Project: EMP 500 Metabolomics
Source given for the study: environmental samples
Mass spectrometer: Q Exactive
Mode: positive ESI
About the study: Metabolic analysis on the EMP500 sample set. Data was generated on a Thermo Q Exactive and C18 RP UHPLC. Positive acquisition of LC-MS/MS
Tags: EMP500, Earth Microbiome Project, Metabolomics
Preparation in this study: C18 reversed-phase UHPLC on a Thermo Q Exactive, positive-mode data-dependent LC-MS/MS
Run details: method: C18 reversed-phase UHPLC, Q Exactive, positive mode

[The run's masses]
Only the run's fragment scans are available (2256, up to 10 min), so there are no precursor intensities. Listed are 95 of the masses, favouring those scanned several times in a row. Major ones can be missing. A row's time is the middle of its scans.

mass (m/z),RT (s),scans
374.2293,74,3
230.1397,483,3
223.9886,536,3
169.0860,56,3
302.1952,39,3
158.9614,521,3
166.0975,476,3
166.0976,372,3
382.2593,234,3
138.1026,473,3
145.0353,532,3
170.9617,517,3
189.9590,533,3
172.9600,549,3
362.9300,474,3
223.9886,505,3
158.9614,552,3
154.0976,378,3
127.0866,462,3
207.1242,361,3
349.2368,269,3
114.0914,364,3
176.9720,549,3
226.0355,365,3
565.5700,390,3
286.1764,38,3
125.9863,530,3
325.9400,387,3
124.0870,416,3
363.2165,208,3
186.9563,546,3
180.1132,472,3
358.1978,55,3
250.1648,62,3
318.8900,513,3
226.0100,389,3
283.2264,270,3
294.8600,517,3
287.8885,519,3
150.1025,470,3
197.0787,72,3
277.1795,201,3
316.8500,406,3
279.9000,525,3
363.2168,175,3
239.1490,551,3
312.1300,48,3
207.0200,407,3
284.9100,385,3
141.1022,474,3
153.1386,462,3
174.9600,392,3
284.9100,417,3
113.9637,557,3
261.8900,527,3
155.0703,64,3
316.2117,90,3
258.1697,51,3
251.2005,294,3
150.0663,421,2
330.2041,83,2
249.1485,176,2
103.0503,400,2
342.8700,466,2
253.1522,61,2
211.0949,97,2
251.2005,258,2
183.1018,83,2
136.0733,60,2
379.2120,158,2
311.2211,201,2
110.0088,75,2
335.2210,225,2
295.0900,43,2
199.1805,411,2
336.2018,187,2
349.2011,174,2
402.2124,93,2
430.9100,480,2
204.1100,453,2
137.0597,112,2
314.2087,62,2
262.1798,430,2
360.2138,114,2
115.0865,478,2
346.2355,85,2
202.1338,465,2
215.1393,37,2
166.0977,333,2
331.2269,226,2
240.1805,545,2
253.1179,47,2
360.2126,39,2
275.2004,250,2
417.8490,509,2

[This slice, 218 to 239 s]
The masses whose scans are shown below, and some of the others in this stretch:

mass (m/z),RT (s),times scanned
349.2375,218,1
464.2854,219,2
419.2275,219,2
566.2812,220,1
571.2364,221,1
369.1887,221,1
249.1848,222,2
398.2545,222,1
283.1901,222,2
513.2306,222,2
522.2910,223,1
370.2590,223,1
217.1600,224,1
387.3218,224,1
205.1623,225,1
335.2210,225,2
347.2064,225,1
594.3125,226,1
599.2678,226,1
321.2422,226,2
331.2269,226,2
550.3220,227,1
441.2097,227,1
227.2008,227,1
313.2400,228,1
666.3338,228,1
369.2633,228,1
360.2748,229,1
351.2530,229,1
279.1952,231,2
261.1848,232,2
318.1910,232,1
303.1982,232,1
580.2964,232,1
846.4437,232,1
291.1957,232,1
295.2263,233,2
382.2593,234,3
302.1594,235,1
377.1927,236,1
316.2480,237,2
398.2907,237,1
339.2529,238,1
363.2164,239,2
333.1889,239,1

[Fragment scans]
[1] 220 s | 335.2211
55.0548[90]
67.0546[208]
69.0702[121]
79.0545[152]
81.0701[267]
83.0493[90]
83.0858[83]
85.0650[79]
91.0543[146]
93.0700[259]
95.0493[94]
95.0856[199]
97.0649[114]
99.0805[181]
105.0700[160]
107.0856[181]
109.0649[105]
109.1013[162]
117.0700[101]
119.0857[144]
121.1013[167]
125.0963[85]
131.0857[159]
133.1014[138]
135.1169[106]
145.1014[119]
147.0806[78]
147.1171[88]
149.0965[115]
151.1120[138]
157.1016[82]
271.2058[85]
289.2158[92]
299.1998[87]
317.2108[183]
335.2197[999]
Fragments: 317.2108 C20H29O3+, 99.0805 C6H11O+, 95.0856 C7H11+, 93.0700 C7H9+, 81.0701 C6H9+, 67.0546 C5H7+. Likely formula C20H30O4 ([M+H]+, ion C20H31O4+).

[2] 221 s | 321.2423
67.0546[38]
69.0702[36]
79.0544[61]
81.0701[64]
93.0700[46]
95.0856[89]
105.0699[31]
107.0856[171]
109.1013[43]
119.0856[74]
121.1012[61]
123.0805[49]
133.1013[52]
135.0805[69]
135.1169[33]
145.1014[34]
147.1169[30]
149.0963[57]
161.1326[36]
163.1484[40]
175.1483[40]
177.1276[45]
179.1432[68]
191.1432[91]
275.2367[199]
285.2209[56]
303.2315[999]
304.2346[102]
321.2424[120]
Losses from the precursor: H2O to 303.2315, CH2O2 to 275.2367. Fragments: 303.2315 C20H31O2+, 275.2367 C19H31O+, 191.1432 C13H19O+, 119.0856 C9H11+, 107.0856 C8H11+, 95.0856 C7H11+. Tentatively 12,15-Epoxy-13,14-dimethyloctadeca-12,14,16-trienoic acid, CC=Cc1oc(CCCCCCCCCCC(=O)O)c(C)c1C or a related isomer (C20H32O3, [M+H]+).

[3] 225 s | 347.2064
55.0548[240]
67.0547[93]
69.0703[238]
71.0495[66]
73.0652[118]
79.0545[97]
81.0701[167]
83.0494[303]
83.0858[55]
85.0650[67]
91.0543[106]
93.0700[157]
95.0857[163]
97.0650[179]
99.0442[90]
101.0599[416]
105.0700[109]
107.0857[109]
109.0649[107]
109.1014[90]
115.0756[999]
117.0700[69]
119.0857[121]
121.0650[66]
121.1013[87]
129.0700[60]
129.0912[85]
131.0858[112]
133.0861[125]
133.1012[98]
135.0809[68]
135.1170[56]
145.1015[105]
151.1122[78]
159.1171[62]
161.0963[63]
Peaks explained: 115.0756 C6H11O2+, 101.0599 C5H9O2+, 83.0494 C5H7O+. Likely formula C17H30O7 ([M+H]+, ion C17H31O7+).

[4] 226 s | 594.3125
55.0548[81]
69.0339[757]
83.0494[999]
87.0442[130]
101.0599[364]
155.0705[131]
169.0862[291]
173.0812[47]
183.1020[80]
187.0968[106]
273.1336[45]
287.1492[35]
Assigned ions: 169.0862 C9H13O3+, 155.0705 C8H11O3+, 101.0599 C5H9O2+, 87.0442 C4H7O2+, 83.0494 C5H7O+, 69.0339 C4H5O+. Likely formula C27H44O13 ([M+NH4]+, ion C27H48NO13+). Likely class: Carboxylic acids and derivatives.

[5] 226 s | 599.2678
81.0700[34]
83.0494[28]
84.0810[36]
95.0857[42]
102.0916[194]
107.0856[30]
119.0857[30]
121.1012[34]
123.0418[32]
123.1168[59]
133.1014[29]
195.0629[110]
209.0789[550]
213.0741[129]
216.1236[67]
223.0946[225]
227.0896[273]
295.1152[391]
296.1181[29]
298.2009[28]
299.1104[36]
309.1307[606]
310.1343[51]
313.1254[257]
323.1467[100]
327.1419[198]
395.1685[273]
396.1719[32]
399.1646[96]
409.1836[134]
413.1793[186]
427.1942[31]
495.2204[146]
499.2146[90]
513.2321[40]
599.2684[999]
Comes out with scan 4, and together they fit one molecule, C27H44O13, as [M+NH4]+ there and [M+Na]+ here. So this ion is probably C27H44NaO13+.

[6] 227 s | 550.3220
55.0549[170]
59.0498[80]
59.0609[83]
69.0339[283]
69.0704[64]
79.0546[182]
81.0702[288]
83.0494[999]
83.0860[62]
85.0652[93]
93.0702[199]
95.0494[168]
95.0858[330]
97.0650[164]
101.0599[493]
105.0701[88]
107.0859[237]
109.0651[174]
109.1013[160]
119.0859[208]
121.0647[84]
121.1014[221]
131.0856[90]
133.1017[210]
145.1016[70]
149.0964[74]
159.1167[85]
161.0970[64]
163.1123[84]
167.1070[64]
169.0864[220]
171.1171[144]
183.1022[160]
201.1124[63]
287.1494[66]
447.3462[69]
Assigned ions: 101.0599 C5H9O2+, 83.0494 C5H7O+. Tentative composition C26H48NO11+.

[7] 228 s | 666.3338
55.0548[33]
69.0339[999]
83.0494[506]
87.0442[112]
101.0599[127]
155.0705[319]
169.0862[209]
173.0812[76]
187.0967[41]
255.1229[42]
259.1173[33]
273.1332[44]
Likely formula C30H48O15 ([M+NH4]+, ion C30H52NO15+). Likely class: Carboxylic acids and derivatives.

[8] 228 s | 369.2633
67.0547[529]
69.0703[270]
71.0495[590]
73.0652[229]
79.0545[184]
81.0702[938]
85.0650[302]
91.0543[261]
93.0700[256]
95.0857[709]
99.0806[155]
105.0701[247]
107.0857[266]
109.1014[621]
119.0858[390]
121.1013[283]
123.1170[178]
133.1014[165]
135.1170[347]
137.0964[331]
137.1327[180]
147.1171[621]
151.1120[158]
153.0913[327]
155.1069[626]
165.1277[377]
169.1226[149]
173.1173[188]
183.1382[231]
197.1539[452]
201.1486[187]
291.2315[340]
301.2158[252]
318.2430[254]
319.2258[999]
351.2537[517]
Fragment formulas: 319.2258 C20H31O3+, 155.1069 C9H15O2+, 95.0857 C7H11+, 81.0702 C6H9+. Ion formula C21H37O5+; adduct and structure open.

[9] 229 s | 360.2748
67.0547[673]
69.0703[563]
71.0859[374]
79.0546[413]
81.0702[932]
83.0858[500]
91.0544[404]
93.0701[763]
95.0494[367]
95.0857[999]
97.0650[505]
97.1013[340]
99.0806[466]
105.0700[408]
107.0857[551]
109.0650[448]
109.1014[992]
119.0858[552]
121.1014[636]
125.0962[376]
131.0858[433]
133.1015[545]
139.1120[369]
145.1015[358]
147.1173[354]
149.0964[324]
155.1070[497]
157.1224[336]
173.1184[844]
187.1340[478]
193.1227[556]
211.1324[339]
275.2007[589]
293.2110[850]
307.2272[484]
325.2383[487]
Losses from the precursor: H2O + NH3 to 325.2383. Tentatively the lipid FA 18:2;O3 methyl ester (C19H34O5, [M+NH4]+).

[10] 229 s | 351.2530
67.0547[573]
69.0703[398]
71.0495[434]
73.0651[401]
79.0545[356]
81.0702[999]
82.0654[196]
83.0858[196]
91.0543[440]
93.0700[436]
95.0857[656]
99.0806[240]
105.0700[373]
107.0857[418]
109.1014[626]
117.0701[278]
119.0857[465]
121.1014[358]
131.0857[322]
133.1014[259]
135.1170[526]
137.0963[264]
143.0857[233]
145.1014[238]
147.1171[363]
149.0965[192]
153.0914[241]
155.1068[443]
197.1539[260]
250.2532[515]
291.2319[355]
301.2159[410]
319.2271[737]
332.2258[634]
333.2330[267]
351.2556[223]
Losses from the precursor: CH4O to 319.2271, C2H4O2 to 291.2319. Peaks explained: 319.2271 C20H31O3+, 81.0702 C6H9+. Likely formula C21H34O4 ([M+H]+, ion C21H35O4+).

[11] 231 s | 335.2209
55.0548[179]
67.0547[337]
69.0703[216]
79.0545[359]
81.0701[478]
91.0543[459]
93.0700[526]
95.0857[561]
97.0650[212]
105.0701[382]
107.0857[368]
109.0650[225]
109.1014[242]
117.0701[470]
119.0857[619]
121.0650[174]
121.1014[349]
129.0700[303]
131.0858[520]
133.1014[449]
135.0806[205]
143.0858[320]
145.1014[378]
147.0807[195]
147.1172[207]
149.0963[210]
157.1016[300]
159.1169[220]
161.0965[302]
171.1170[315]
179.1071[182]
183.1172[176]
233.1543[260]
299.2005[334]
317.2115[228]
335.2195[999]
Losses from the precursor: H2O to 317.2115, 2 H2O to 299.2005. Tentative composition C18H32NaO4+. Another ion of the same compound would help confirm this.

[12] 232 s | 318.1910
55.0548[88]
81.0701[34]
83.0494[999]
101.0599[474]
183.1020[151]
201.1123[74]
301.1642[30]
Assigned ions: 201.1123 C10H17O4+, 183.1020 C10H15O3+, 101.0599 C5H9O2+, 83.0494 C5H7O+, 55.0548 C4H7+. Likely formula C15H24O6 ([M+NH4]+, ion C15H28NO6+).

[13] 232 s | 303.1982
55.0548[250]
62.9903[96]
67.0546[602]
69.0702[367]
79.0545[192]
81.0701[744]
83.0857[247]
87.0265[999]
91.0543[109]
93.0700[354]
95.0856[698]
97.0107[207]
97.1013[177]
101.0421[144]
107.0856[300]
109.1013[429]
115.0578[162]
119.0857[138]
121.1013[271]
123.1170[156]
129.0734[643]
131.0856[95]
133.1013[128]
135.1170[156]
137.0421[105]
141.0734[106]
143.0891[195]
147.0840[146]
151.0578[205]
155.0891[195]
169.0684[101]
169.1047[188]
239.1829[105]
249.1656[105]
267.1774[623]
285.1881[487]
Losses from the precursor: H2O to 285.1881, 2 H2O to 267.1774, 3 H2O to 249.1656, CH2O2 + H2O to 239.1829. Assigned product ions: 95.0856 C7H11+, 81.0701 C6H9+, 67.0546 C5H7+. Tentative composition C19H27O3+.

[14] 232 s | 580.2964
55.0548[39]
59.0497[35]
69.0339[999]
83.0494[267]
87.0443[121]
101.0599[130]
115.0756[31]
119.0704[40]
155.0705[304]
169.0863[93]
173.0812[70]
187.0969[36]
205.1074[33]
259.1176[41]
Peaks explained: 155.0705 C8H11O3+, 101.0599 C5H9O2+, 83.0494 C5H7O+, 69.0339 C4H5O+. Likely formula C26H42O13 ([M+NH4]+, ion C26H46NO13+).

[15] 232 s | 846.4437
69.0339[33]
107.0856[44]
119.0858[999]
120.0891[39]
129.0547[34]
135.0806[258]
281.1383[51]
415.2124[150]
Tentative composition C48H64NO12+. Another ion of the same compound would help confirm this.

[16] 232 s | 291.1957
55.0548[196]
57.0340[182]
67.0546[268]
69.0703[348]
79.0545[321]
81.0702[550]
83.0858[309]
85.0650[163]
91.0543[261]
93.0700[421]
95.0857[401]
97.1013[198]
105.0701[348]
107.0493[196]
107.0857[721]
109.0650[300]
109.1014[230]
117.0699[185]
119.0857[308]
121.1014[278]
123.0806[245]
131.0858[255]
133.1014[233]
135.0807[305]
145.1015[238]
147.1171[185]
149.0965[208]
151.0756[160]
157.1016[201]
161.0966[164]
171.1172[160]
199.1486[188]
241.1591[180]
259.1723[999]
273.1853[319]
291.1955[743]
Losses from the precursor: H2O to 273.1853. Peaks explained: 107.0857 C8H11+, 95.0857 C7H11+, 93.0700 C7H9+, 81.0702 C6H9+. Ion formula C18H27O3+; adduct and structure open.

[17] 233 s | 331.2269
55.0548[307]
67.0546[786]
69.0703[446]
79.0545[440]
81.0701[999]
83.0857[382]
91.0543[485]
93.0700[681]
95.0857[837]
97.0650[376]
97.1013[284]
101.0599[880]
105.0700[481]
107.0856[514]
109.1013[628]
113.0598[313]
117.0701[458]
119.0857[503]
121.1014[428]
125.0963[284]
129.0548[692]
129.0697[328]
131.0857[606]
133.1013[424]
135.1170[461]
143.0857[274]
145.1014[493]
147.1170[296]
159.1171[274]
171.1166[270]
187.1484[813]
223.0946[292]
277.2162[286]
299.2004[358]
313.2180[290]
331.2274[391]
Fragment formulas: 187.1484 C14H19+, 95.0857 C7H11+, 81.0701 C6H9+, 67.0546 C5H7+. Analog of 2-Androstenone (CC12CCC3C(CCC4CC=CCC43C)C1CCC2=O); mass difference +58.0055, +C2H2O2. (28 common, 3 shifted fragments) Ion C21H31O3+, neutral C21H30O3. The link is tentative.

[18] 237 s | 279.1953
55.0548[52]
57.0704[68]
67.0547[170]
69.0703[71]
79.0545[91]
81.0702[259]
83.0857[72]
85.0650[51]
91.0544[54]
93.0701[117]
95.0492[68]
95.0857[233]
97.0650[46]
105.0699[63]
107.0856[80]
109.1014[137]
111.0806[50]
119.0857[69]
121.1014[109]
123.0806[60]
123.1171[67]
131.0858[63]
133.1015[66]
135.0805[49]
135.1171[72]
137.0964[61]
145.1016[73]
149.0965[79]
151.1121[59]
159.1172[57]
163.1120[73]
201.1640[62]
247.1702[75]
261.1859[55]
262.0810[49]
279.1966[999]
Peaks explained: 121.1014 C9H13+, 109.1014 C8H13+, 95.0857 C7H11+, 93.0701 C7H9+, 81.0702 C6H9+, 67.0547 C5H7+. Ion formula C17H27O3+; adduct and structure open.

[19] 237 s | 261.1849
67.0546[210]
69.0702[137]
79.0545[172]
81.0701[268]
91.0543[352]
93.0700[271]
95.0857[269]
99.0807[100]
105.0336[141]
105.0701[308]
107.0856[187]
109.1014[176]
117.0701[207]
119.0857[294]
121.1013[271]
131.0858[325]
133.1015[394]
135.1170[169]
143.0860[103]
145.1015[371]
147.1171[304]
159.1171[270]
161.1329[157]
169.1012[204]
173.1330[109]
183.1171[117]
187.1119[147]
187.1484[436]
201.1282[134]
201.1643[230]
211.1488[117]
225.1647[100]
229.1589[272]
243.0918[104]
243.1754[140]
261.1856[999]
Assigned product ions: 187.1484 C14H19+, 145.1015 C11H13+, 133.1015 C10H13+, 91.0543 C7H7+. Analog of Androsterone (CC12CCC3C(CCC4CC(O)CCC43C)C1CCC2=O); mass difference -30.0470, -C2H6. (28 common, 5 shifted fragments) Ion C17H25O2+, neutral C17H24O2. Treat the relationship as a lead only.

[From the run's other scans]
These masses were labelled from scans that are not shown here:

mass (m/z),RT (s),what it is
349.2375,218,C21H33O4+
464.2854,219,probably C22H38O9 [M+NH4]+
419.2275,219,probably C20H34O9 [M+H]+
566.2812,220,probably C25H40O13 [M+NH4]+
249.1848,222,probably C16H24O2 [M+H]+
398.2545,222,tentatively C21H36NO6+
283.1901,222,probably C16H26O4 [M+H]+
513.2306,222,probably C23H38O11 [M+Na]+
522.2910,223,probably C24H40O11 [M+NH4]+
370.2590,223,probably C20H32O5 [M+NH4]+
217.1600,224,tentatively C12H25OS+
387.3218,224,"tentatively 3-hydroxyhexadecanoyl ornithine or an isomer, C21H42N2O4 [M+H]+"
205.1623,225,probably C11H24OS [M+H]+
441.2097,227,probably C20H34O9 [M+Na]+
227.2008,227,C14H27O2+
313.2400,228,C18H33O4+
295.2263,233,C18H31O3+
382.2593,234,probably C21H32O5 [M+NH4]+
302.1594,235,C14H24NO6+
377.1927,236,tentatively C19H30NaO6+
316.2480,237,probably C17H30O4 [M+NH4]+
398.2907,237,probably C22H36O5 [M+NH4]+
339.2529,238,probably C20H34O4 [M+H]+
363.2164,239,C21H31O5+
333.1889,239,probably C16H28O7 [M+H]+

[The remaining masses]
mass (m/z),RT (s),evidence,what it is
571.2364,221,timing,probably [M+Na]+ of the molecule that gives 566.2812 (C25H40O13)
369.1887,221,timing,probably [M+Na]+ of the molecule that gives 347.2064 (C17H30O7)
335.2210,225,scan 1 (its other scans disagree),probably C20H30O4 [M+H]+
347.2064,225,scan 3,probably C17H30O7 [M+H]+
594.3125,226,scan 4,probably C27H44O13 [M+NH4]+
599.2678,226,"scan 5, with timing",probably [M+Na]+ of the molecule that gives 594.3125 (C27H44O13)
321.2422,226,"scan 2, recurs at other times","tentatively 12,15-Epoxy-13,14-dimethyloctadeca-12,14,16-trienoic acid or an isomer, C20H32O3 [M+H]+ (perhaps background, or a peak's tail)"
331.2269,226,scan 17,C21H31O3+
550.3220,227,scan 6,tentatively C26H48NO11+
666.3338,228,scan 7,probably C30H48O15 [M+NH4]+
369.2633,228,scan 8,C21H37O5+
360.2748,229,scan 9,"tentatively FA 18:2;O3 methyl ester, C19H34O5 [M+NH4]+"
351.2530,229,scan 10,probably C21H34O4 [M+H]+
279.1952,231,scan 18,C17H27O3+
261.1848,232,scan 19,C17H25O2+
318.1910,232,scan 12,probably C15H24O6 [M+NH4]+
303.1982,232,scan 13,tentatively C19H27O3+
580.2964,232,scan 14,probably C26H42O13 [M+NH4]+
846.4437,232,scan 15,tentatively C48H64NO12+
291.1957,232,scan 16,C18H27O3+

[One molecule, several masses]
- At 220 s, 2 masses probably come from one molecule, C25H40O13: 566.2812 [M+NH4]+ and 571.2364 [M+Na]+.
- At 225 s, 2 masses probably come from one molecule, C17H30O7: 347.2064 [M+H]+ and 369.1887 [M+Na]+.
- At 226 s, 2 masses probably come from one molecule, C27H44O13: 594.3125 [M+NH4]+ and 599.2678 [M+Na]+.